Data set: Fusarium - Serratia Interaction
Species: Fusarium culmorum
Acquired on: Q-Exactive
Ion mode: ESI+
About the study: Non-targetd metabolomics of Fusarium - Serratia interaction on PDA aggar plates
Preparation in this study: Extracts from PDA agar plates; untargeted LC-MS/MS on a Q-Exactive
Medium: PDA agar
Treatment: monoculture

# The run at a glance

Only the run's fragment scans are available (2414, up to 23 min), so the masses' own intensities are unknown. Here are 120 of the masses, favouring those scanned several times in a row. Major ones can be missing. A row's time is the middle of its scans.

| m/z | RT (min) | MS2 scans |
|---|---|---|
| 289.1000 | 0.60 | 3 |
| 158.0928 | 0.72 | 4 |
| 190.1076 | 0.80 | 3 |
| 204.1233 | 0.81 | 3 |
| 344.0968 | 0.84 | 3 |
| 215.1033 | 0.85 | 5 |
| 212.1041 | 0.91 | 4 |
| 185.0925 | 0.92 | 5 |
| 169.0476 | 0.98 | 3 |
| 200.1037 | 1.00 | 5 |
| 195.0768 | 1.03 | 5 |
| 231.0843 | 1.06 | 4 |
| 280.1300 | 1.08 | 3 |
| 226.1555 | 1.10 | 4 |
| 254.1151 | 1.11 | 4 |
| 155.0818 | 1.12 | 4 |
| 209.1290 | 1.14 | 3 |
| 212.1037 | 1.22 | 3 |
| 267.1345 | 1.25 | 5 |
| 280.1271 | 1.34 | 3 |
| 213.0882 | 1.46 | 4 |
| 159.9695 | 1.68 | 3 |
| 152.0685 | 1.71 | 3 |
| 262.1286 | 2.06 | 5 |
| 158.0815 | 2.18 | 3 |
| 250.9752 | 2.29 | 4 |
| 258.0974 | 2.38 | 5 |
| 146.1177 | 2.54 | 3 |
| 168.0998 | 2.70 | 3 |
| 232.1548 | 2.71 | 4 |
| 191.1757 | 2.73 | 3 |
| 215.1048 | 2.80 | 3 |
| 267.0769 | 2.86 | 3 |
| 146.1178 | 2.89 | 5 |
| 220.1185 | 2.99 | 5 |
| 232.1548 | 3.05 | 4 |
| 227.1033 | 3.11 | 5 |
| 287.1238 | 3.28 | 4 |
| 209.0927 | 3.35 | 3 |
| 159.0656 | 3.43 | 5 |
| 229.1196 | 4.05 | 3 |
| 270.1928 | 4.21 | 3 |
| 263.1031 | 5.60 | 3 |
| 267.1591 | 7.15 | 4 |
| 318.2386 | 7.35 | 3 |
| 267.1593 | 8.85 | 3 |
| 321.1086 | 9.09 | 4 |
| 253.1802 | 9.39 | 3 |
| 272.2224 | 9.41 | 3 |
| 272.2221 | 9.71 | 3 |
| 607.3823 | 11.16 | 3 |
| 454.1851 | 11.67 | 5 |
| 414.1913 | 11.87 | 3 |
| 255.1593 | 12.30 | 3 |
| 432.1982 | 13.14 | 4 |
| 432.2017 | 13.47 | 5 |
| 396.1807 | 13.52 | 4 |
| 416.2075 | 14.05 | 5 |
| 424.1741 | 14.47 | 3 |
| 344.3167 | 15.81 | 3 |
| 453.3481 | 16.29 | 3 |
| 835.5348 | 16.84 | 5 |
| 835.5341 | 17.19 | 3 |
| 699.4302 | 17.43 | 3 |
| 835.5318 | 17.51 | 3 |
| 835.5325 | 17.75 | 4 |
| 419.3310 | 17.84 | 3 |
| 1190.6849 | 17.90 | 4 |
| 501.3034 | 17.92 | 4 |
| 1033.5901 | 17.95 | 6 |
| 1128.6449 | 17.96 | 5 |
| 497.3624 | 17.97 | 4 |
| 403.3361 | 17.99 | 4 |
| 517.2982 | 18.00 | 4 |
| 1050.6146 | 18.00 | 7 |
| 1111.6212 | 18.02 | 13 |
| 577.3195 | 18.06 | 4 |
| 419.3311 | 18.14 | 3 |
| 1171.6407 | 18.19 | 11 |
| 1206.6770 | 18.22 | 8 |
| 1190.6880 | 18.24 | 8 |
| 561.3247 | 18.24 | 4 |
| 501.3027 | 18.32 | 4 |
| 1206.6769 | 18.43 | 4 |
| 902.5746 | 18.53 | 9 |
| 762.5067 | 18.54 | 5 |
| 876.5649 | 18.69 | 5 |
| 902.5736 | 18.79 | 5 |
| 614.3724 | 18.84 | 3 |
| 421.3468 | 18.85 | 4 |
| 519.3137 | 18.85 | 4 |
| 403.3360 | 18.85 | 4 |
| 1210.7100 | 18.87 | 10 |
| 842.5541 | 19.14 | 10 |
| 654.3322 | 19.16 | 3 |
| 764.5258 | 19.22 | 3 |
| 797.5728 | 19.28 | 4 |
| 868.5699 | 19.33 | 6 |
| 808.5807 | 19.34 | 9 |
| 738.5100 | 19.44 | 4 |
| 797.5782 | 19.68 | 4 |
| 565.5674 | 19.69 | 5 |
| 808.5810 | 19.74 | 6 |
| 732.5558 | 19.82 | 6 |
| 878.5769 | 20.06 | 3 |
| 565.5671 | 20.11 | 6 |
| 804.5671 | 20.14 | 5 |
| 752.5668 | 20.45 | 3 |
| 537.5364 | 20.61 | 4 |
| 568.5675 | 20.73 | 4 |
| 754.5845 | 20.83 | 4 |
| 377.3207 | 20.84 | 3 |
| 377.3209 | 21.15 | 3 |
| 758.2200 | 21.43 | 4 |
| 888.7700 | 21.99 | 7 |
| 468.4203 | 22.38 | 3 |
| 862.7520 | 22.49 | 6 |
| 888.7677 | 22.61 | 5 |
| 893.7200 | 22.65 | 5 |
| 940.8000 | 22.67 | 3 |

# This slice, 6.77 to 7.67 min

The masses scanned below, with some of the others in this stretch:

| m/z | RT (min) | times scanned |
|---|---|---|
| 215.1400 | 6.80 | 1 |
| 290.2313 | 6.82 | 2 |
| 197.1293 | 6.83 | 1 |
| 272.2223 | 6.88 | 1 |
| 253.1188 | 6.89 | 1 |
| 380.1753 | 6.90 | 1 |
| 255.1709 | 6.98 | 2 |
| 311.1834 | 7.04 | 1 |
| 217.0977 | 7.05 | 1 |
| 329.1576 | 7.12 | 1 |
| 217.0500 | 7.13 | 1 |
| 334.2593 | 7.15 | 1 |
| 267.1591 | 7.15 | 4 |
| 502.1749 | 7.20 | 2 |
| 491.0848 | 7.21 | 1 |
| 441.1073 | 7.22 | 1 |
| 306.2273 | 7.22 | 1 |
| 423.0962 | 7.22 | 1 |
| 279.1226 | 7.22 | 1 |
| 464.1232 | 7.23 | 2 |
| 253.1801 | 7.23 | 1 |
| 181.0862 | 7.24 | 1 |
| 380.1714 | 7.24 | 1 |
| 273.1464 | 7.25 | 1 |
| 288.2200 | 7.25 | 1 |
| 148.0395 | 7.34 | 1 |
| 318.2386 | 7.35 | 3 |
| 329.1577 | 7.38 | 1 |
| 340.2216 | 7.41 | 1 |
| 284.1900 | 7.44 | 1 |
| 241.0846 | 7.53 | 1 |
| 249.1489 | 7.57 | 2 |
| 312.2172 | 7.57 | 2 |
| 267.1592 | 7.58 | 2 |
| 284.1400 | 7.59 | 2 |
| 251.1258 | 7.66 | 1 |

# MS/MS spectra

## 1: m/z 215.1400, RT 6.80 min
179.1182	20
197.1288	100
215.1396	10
C10H18N2O3, seen as [M+H]+. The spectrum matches Dethiobiotin, C(CCCCC1NC(=O)NC1C)C(=O)O (MSI level 2). Belongs to Fatty Acyls.

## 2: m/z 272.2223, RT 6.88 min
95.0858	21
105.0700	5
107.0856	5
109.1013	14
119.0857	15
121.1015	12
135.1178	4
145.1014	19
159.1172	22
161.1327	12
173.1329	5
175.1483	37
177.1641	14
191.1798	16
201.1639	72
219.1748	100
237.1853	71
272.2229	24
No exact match. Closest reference: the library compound, CC(C)(O)C1CC=C(CCO)C(O)C1 ([M+NH4]+ 218.1751), shifted by +54.0470 (+C4H6). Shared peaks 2, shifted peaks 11. So [M+NH4]+ of C15H26O3. The link is tentative.

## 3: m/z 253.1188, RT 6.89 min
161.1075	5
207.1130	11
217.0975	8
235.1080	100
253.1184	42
Likely formula C12H16N2O4 ([M+H]+, ion C12H17N2O4+).
Candidates for C12H16N2O4 [M+H]+, with the chance of each:
- 3-ethyl-2,5-pyrazinedipropanoic acid, CCc1nc(CCC(=O)O)cnc1CCC(=O)O 0.17
- Cc1nc(CCC(=O)O)c(C)nc1CCC(=O)O 0.13
- OCC1Cc2nc3c(nc2CO1)C(CO)OCC3 0.05
- other 0.65

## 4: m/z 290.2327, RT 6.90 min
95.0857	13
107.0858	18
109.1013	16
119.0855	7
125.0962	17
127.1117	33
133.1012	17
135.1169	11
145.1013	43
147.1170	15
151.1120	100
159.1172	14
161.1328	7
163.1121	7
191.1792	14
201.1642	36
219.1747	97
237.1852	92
Likely formula C15H28O4 ([M+NH4]+, ion C15H32NO4+).

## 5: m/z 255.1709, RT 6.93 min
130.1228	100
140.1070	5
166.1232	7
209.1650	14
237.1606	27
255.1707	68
Likely formula C13H22N2O3 ([M+H]+, ion C13H23N2O3+). Class: Carboxylic acids and derivatives.

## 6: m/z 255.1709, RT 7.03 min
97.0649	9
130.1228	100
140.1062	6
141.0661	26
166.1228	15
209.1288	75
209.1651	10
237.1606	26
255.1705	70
Ion formula C13H23N2O3+; adduct and structure open. Class: Carboxylic acids and derivatives.

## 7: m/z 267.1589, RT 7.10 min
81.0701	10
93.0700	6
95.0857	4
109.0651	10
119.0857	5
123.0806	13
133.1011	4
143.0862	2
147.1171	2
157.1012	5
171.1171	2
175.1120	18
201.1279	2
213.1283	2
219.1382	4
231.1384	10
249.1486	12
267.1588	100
Likely formula C15H22O4 ([M+H]+, ion C15H23O4+).

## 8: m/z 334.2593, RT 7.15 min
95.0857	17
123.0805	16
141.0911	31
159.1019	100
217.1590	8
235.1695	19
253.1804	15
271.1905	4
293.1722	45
Ion formula C17H36NO5+; adduct and structure open.

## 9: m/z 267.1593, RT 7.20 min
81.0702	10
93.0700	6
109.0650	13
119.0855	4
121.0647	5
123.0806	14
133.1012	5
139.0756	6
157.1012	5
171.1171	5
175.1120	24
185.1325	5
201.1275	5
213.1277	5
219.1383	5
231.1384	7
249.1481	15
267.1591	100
Likely formula C15H22O4 ([M+H]+, ion C15H23O4+).

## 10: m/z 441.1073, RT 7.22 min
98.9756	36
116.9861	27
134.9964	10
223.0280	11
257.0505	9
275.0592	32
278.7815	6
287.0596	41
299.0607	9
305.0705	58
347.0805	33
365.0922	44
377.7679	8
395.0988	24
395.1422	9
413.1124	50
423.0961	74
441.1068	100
Precursor loses H2O to 423.0961, CO to 413.1124. No formula scored well. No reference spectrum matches.

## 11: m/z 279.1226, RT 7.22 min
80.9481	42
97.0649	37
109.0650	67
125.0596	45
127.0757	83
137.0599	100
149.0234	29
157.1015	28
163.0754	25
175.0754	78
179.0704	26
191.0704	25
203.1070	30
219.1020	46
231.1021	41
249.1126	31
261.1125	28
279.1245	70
Ion formula C15H19O5+; adduct and structure open.

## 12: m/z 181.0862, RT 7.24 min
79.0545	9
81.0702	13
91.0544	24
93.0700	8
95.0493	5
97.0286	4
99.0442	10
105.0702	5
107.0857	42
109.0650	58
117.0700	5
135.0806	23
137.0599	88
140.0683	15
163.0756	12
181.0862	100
Ion formula C10H13O3+; adduct and structure open.

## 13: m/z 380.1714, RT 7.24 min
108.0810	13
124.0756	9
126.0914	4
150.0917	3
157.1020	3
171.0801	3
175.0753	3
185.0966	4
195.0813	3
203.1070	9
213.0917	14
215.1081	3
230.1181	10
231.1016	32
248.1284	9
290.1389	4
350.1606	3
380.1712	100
Ion formula C19H26NO7+; adduct and structure open.

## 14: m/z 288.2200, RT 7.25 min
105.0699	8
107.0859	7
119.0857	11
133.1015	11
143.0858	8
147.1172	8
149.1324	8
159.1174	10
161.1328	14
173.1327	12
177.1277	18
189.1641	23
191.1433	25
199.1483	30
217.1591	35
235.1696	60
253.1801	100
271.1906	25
No formula scored well. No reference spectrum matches.

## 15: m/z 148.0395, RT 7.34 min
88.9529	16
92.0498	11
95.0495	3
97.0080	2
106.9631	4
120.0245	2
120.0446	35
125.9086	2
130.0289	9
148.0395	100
Likely formula C8H5NO2 ([M+H]+, ion C8H6NO2+).
Candidates for C8H5NO2 [M+H]+, with the chance of each:
- Isatin, O=C1C(O)=Nc2ccccc21 0.38
- other 0.62

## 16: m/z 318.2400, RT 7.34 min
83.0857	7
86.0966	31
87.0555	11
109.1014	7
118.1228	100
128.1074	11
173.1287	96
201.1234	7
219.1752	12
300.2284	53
Precursor loses H2O to 300.2284. Likely formula C15H31N3O4 ([M+H]+, ion C15H32N3O4+).

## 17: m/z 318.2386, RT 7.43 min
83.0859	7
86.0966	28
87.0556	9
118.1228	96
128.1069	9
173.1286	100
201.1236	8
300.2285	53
Likely formula C15H31N3O4 ([M+H]+, ion C15H32N3O4+).

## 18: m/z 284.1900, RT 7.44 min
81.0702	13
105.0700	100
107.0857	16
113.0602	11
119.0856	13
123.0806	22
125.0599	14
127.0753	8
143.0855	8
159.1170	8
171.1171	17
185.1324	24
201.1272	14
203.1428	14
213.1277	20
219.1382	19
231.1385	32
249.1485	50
Small ions: 119.0856 C9H11+, 107.0857 C8H11+, 105.0700 C8H9+, 81.0702 C6H9+. No formula scored well. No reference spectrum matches.

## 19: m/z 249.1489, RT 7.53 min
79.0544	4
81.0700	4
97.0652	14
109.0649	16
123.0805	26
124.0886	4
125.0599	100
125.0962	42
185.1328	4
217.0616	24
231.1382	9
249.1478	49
Ion formula C15H21O3+; adduct and structure open.

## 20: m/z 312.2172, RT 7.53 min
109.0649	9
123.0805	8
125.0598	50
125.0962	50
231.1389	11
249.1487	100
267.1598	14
Ion formula C17H30NO4+; adduct and structure open.

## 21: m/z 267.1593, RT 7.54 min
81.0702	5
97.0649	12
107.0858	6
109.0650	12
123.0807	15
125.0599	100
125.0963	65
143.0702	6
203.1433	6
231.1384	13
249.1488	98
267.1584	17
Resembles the [M+H]+ spectrum of 7-oxabicyclo[4.1.0]hept-3-ylmethyl7-oxabicyclo[4.1.0]heptane-3-carboxylate (O=C(OCC1CCC2OC2C1)C1CCC2OC2C1, m/z 253.1434); the precursor differs by +CH2. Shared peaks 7, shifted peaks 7. That gives C15H22O4 ([M+H]+). The scaffold is a hypothesis.

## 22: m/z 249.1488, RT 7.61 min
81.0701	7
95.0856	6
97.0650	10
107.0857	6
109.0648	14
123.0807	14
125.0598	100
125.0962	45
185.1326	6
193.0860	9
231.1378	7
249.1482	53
Comes out with scan 21, and the two masses fit one molecule, C15H22O4, as [M+H]+ there and [M+H-H2O]+ here. So this ion is probably C15H21O3+.

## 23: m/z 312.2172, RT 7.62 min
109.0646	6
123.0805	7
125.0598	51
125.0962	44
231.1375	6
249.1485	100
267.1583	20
Ion formula C17H30NO4+; adduct and structure open.

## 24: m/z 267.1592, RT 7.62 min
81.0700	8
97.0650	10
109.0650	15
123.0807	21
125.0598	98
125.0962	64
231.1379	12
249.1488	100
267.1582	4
Ion formula C15H23O4+; adduct and structure open.

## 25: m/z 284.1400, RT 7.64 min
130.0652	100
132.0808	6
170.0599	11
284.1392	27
Putatively cyclo(L-Trp-L-Pro) (C16H17N3O2, [M+H]+): O=C1NC(Cc2c[nH]c3ccccc23)C(=O)N2CCCC12. Class: Organic acids and derivatives / Carboxylic acids and derivatives.

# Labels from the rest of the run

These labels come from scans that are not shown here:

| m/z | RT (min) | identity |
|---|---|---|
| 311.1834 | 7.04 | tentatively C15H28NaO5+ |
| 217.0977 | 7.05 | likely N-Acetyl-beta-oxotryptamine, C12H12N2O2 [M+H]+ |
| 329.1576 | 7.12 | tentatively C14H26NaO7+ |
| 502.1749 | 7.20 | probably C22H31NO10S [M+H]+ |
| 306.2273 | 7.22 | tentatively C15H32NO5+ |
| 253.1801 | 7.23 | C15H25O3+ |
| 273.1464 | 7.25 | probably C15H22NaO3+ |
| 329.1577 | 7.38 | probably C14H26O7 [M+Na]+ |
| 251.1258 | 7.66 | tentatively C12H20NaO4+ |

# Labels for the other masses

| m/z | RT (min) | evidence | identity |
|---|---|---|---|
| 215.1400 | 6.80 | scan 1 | putatively Dethiobiotin, C10H18N2O3 [M+H]+ |
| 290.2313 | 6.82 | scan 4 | probably C15H28O4 [M+NH4]+ |
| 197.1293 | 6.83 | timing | probably [M+H-H2O]+ of the molecule that gives 215.1400 (putatively Dethiobiotin) |
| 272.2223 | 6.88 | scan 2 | probably C15H26O3 [M+NH4]+ |
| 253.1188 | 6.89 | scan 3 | probably C12H16N2O4 [M+H]+ |
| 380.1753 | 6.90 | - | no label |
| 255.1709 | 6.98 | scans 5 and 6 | probably C13H22N2O3 [M+H]+ |
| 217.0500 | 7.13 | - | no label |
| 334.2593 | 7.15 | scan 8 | C17H36NO5+ |
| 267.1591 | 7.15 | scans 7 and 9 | probably C15H22O4 [M+H]+ |
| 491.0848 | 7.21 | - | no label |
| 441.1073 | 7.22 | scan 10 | no label |
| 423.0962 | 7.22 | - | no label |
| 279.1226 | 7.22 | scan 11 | C15H19O5+ |
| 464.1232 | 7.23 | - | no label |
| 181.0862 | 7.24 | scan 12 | C10H13O3+ |
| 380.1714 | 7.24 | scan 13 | C19H26NO7+ |
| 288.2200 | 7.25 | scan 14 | no label |
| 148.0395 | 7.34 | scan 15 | probably C8H5NO2 [M+H]+ |
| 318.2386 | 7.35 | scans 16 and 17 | probably C15H31N3O4 [M+H]+ |
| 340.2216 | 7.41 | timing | probably [M+Na]+ of the molecule that gives 318.2386 (C15H31N3O4) |
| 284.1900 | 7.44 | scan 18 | no label |
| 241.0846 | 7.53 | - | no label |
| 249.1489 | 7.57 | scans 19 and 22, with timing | probably [M+H-H2O]+ of the molecule that gives 267.1592 (C15H22O4) |
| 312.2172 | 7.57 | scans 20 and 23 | C17H30NO4+ |
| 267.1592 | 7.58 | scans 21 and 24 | probably C15H22O4 [M+H]+ |
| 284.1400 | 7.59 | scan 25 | putatively cyclo(L-Trp-L-Pro), C16H17N3O2 [M+H]+ |

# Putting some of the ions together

- At 6.80 min, 2 masses probably come from one molecule, putatively Dethiobiotin (C10H18N2O3): 215.1400 [M+H]+ and 197.1293 [M+H-H2O]+.
- At 7.35 min, 2 masses probably come from one molecule, C15H31N3O4: 318.2386 [M+H]+ and 340.2216 [M+Na]+.
- At 7.58 min, 2 masses probably come from one molecule, C15H22O4: 267.1592 [M+H]+ and 249.1489 [M+H-H2O]+.